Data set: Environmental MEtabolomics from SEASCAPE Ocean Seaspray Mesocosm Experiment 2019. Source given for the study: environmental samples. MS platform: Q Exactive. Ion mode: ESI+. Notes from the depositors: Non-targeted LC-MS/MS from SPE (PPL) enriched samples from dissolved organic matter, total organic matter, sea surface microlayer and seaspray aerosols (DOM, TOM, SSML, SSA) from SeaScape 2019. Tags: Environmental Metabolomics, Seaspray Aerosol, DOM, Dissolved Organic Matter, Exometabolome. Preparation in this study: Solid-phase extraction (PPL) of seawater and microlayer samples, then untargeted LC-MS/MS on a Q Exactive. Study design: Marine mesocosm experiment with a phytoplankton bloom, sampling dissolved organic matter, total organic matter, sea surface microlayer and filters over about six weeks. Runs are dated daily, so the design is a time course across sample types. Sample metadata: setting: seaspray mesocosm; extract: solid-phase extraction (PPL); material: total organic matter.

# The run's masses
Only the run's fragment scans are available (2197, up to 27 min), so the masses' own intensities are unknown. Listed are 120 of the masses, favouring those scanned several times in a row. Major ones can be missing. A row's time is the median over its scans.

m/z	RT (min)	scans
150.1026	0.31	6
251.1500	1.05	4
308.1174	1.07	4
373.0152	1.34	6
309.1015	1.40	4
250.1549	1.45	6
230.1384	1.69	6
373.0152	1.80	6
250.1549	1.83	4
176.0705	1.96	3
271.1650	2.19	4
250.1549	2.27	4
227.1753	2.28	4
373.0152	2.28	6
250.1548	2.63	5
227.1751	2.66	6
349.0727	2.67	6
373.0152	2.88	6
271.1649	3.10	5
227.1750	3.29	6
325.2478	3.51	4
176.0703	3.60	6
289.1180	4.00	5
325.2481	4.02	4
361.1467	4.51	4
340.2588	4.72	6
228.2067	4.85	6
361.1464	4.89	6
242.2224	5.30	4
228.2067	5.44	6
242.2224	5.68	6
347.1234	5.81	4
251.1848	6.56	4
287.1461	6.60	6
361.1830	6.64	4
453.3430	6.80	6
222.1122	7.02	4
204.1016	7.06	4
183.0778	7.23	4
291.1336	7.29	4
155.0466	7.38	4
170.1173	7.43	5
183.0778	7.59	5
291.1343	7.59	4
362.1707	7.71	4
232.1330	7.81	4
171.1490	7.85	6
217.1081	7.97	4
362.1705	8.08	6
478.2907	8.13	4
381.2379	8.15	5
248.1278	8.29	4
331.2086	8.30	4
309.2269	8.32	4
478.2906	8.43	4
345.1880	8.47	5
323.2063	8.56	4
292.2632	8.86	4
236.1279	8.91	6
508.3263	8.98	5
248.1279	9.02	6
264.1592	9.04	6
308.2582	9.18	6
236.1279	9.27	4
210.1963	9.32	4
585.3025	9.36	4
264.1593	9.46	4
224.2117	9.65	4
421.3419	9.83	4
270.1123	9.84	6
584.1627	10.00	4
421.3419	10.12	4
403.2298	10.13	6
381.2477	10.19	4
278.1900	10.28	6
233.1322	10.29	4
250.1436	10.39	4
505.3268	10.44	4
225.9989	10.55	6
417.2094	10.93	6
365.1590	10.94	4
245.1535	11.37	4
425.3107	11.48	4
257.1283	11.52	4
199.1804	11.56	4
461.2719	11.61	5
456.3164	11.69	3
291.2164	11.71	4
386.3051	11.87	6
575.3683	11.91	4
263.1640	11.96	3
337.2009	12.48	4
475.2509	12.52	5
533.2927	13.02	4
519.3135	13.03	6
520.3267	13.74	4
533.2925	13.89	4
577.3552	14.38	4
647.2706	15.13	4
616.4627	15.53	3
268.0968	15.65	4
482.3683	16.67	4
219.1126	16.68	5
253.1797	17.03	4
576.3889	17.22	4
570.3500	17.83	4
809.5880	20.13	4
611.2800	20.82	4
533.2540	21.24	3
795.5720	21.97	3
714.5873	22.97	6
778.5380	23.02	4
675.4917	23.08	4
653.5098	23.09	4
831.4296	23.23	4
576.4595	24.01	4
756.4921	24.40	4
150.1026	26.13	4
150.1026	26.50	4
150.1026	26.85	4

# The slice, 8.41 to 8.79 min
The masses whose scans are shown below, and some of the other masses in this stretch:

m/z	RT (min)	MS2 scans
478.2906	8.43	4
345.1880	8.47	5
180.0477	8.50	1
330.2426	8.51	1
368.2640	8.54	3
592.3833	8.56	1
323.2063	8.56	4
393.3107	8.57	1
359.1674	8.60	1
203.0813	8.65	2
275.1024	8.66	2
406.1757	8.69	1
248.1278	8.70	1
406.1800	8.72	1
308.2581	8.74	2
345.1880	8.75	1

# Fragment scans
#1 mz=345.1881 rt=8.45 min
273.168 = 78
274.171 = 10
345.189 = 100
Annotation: Ion C15H30NaO7+, likely [M+Na]+ of C15H30O7; structure open. Confidence 0.98.
Peak formulas, by exact mass:
  m/z 345.189 C15H30NaO7+ precursor
  m/z 273.168 C12H26NaO5+ (C3H4O2 lost)
Chance of each structure for C15H30O7 [M+Na]+:
  CC(O)COC(C)COC(C)COC(C)COCCC(=O)O 0.22
  CC(O)COC(C)COC(C)COC(C)COC(C)C(=O)O (in silico) 0.12
  CCCCOCCOCCOCCOCCOCCC(=O)O 0.07
  none of these 0.59

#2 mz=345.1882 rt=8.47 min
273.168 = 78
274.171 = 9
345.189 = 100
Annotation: Ion C15H30NaO7+, likely [M+Na]+ of C15H30O7; structure open. Confidence 0.98.
Peak formulas, by exact mass:
  m/z 345.189 C15H30NaO7+ precursor
  m/z 273.168 C12H26NaO5+ (C3H4O2 lost)
Chance of each structure for C15H30O7 [M+Na]+:
  CC(O)COC(C)COC(C)COC(C)COCCC(=O)O 0.22
  CC(O)COC(C)COC(C)COC(C)COC(C)C(=O)O (in silico) 0.12
  CCCCOCCOCCOCCOCCOCCC(=O)O 0.07
  none of these 0.59

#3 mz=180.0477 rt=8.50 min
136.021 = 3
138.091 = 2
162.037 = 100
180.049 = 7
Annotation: Composition C9H10NOS+; not identified further. Confidence 1.00.
Peak formulas, by exact mass:
  m/z 180.049 C9H10NOS+ precursor
  m/z 162.037 C9H8NS+ (H2O lost)
Chance of each structure for C9H9NOS [M+H]+:
  1-(1,3-benzothiazol-2-yl)ethanol, CC(O)c1nc2ccccc2s1 0.13
  2-oxo-N-phenylpropanethioamide, CC(=O)C(=S)Nc1ccccc1 0.03
  none of these 0.84

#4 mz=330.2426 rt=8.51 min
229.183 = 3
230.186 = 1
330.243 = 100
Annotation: Composition C21H32NO2+; not identified further. Confidence 0.94.
Peak formulas, by exact mass:
  m/z 330.243 C21H32NO2+ precursor
  m/z 229.183 C16H23N+•

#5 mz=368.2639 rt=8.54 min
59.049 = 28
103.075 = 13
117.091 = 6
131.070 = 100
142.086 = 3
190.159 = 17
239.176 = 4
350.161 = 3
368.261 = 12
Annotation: Tentative composition C17H38NO7+. Confidence 0.66.
Peak formulas, by exact mass:
  m/z 368.261 C17H38NO7+ precursor
  m/z 190.159 C13H20N+
  m/z 131.070 C6H11O3+
  m/z 117.091 C6H13O2+
  m/z 103.075 C5H11O2+
  m/z 59.049 C3H7O+

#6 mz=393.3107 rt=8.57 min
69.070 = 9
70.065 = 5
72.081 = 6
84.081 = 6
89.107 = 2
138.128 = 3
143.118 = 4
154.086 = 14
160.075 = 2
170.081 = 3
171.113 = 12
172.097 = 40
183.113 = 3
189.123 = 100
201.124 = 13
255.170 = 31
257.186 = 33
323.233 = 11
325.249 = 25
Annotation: Ion C23H41N2O3+, likely [M+H]+ of C23H40N2O3; structure open. Confidence 0.85.
Peak formulas, by exact mass:
  m/z 325.249 C18H33N2O3+ (C5H8 lost)
  m/z 323.233 C18H31N2O3+ (C5H10 lost)
  m/z 257.186 C13H25N2O3+
  m/z 255.170 C13H23N2O3+
  m/z 201.124 C9H17N2O3+
  m/z 189.123 C8H17N2O3+
  m/z 172.097 C8H14NO3+
  m/z 171.113 C8H15N2O2+
  m/z 154.086 C8H12NO2+
  m/z 84.081 C5H10N+
  m/z 72.081 C4H10N+
  m/z 70.065 C4H8N+
  m/z 69.070 C5H9+

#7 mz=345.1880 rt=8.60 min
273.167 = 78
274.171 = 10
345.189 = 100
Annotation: Ion C15H30NaO7+, likely [M+Na]+ of C15H30O7; structure open. Confidence 0.98.
Peak formulas, by exact mass:
  m/z 345.189 C15H30NaO7+ precursor
  m/z 273.167 C12H26NaO5+ (C3H4O2 lost)
Chance of each structure for C15H30O7 [M+Na]+:
  CC(O)COC(C)COC(C)COC(C)COCCC(=O)O 0.22
  CC(O)COC(C)COC(C)COC(C)COC(C)C(=O)O (in silico) 0.12
  CCCCOCCOCCOCCOCCOCCC(=O)O 0.07
  none of these 0.59

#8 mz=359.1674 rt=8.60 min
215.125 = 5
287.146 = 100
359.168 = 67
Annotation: Ion C15H28NaO8+, likely [M+Na]+ of C15H28O8; structure open. Confidence 0.98. Class: Carboxylic acids and derivatives.
Peak formulas, by exact mass:
  m/z 359.168 C15H28NaO8+ precursor
  m/z 287.146 C12H24NaO6+ (C3H4O2 lost)
  m/z 215.125 C9H20NaO4+
Chance of each structure for C15H28O8 [M+Na]+:
  C=COCCOCCOCCOCCOCCOCCC(=O)O 0.12
  none of these 0.88

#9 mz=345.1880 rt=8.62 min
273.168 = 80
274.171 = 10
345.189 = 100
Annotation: Ion C15H30NaO7+, likely [M+Na]+ of C15H30O7; structure open. Confidence 0.98.
Peak formulas, by exact mass:
  m/z 345.189 C15H30NaO7+ precursor
  m/z 273.168 C12H26NaO5+ (C3H4O2 lost)
Chance of each structure for C15H30O7 [M+Na]+:
  CC(O)COC(C)COC(C)COC(C)COCCC(=O)O 0.22
  CC(O)COC(C)COC(C)COC(C)COC(C)C(=O)O (in silico) 0.12
  CCCCOCCOCCOCCOCCOCCC(=O)O 0.07
  none of these 0.59

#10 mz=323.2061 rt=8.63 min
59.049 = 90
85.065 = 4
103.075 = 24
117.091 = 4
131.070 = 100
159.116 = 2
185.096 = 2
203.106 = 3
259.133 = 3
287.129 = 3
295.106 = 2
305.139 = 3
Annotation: Ion C15H31O7+, likely [M+H]+ of C15H30O7; structure open. Confidence 0.98.
Peak formulas, by exact mass:
  m/z 131.070 C6H11O3+
  m/z 117.091 C6H13O2+
  m/z 103.075 C5H11O2+
  m/z 85.065 C5H9O+
  m/z 59.049 C3H7O+
Chance of each structure for C15H30O7 [M+H]+:
  CC(O)COC(C)COC(C)COC(C)COC(C)C(=O)O (in silico) 0.16
  CC(O)COC(C)COC(C)COC(C)COCCC(=O)O 0.03
  none of these 0.81

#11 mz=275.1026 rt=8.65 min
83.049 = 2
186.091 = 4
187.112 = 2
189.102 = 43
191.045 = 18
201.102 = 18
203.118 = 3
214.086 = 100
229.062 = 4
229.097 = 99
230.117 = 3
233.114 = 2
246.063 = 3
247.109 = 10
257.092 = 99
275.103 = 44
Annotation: Ion C14H15N2O4+, likely [M+H]+ of C14H14N2O4; structure open. Confidence 0.77.
Peak formulas, by exact mass:
  m/z 275.103 C14H15N2O4+ precursor
  m/z 257.092 C14H13N2O3+ (H2O lost)
  m/z 229.097 C13H13N2O2+ (CH2O2 lost)
  m/z 229.062 C12H9N2O3+ (C2H6O lost)
  m/z 214.086 C13H12NO2+ (CH3NO2 lost)
  m/z 201.102 C12H13N2O+ (C2H2O3 lost)
  m/z 191.045 C9H7N2O3+ (C5H8O lost)
  m/z 189.102 C11H13N2O+ (C3H2O3 lost)

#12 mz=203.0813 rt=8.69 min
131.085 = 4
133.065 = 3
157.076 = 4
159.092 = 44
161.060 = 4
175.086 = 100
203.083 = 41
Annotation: Composition C11H11N2O2+; not identified further. Confidence 1.00.
Peak formulas, by exact mass:
  m/z 203.083 C11H11N2O2+ precursor
  m/z 175.086 C10H11N2O+ (CO lost)
  m/z 159.092 C10H11N2+ (CO2 lost)
  m/z 157.076 C10H9N2+ (CH2O2 lost)

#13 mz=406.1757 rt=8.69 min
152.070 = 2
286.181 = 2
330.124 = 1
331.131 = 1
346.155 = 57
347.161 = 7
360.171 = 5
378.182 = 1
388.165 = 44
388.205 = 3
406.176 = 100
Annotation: Tentative composition C23H24N3O4+. Confidence 0.65.
Peak formulas, by exact mass:
  m/z 406.176 C23H24N3O4+ precursor
  m/z 388.165 C23H22N3O3+ (H2O lost)
  m/z 360.171 C22H22N3O2+ (CH2O2 lost)
  m/z 347.161 C21H21N3O2+•
  m/z 346.155 C21H20N3O2+ (C2H4O2 lost)

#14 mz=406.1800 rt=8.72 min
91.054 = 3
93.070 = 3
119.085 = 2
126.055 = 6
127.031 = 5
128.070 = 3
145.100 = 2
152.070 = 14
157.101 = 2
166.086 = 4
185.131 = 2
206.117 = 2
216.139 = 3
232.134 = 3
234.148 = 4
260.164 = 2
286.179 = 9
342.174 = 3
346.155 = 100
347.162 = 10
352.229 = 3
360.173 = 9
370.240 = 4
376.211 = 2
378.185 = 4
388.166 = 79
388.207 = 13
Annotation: Small ions: 152.070 C8H10NO2+, 126.055 C6H8NO2+.

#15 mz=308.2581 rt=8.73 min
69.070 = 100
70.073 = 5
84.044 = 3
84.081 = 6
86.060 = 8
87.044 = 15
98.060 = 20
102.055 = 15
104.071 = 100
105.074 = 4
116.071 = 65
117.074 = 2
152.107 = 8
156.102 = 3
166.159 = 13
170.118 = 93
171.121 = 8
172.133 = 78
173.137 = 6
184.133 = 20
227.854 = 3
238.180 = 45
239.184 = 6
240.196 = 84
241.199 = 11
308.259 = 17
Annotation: Composition C19H34NO2+; not identified further. Confidence 1.00.
Peak formulas, by exact mass:
  m/z 308.259 C19H34NO2+ precursor
  m/z 240.196 C14H26NO2+ (C5H8 lost)
  m/z 238.180 C14H24NO2+ (C5H10 lost)
  m/z 184.133 C10H18NO2+
  m/z 172.133 C9H18NO2+
  m/z 170.118 C9H16NO2+
  m/z 166.159 C11H20N+
  m/z 152.107 C9H14NO+
  m/z 116.071 C5H10NO2+
  m/z 104.071 C4H10NO2+
  m/z 102.055 C4H8NO2+
  m/z 98.060 C5H8NO+
  m/z 87.044 C4H7O2+
  m/z 86.060 C4H8NO+
  m/z 84.081 C5H10N+
  m/z 69.070 C5H9+

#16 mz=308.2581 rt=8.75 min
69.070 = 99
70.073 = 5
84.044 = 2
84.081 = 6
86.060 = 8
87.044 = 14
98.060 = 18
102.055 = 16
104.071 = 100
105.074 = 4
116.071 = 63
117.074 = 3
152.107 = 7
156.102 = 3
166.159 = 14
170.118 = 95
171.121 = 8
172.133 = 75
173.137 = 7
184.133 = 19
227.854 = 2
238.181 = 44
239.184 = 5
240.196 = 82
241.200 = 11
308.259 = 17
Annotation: Composition C19H34NO2+; not identified further. Confidence 1.00.
Peak formulas, by exact mass:
  m/z 308.259 C19H34NO2+ precursor
  m/z 240.196 C14H26NO2+ (C5H8 lost)
  m/z 238.181 C14H24NO2+ (C5H10 lost)
  m/z 184.133 C10H18NO2+
  m/z 172.133 C9H18NO2+
  m/z 170.118 C9H16NO2+
  m/z 166.159 C11H20N+
  m/z 152.107 C9H14NO+
  m/z 116.071 C5H10NO2+
  m/z 104.071 C4H10NO2+
  m/z 102.055 C4H8NO2+
  m/z 98.060 C5H8NO+
  m/z 87.044 C4H7O2+
  m/z 86.060 C4H8NO+
  m/z 84.081 C5H10N+
  m/z 69.070 C5H9+

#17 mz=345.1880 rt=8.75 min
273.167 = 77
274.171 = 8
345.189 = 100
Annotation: Ion C15H30NaO7+, likely [M+Na]+ of C15H30O7; structure open. Confidence 0.98.
Peak formulas, by exact mass:
  m/z 345.189 C15H30NaO7+ precursor
  m/z 273.167 C12H26NaO5+ (C3H4O2 lost)
Chance of each structure for C15H30O7 [M+Na]+:
  CC(O)COC(C)COC(C)COC(C)COCCC(=O)O 0.22
  CC(O)COC(C)COC(C)COC(C)COC(C)C(=O)O (in silico) 0.12
  CCCCOCCOCCOCCOCCOCCC(=O)O 0.07
  none of these 0.59

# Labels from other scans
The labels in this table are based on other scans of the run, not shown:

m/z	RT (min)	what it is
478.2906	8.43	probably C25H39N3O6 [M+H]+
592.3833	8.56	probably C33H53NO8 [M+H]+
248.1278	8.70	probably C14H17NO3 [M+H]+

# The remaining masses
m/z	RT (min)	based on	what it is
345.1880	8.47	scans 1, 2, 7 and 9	probably C15H30O7 [M+Na]+
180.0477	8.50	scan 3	C9H10NOS+
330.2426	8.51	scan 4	C21H32NO2+
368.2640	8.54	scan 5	tentatively C17H38NO7+
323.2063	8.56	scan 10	probably C15H30O7 [M+H]+
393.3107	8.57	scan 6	probably C23H40N2O3 [M+H]+
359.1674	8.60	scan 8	probably C15H28O8 [M+Na]+
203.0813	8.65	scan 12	C11H11N2O2+
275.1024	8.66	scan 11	probably C14H14N2O4 [M+H]+
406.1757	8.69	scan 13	tentatively C23H24N3O4+
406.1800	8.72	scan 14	unknown
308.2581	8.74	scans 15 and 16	C19H34NO2+
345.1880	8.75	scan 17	probably C15H30O7 [M+Na]+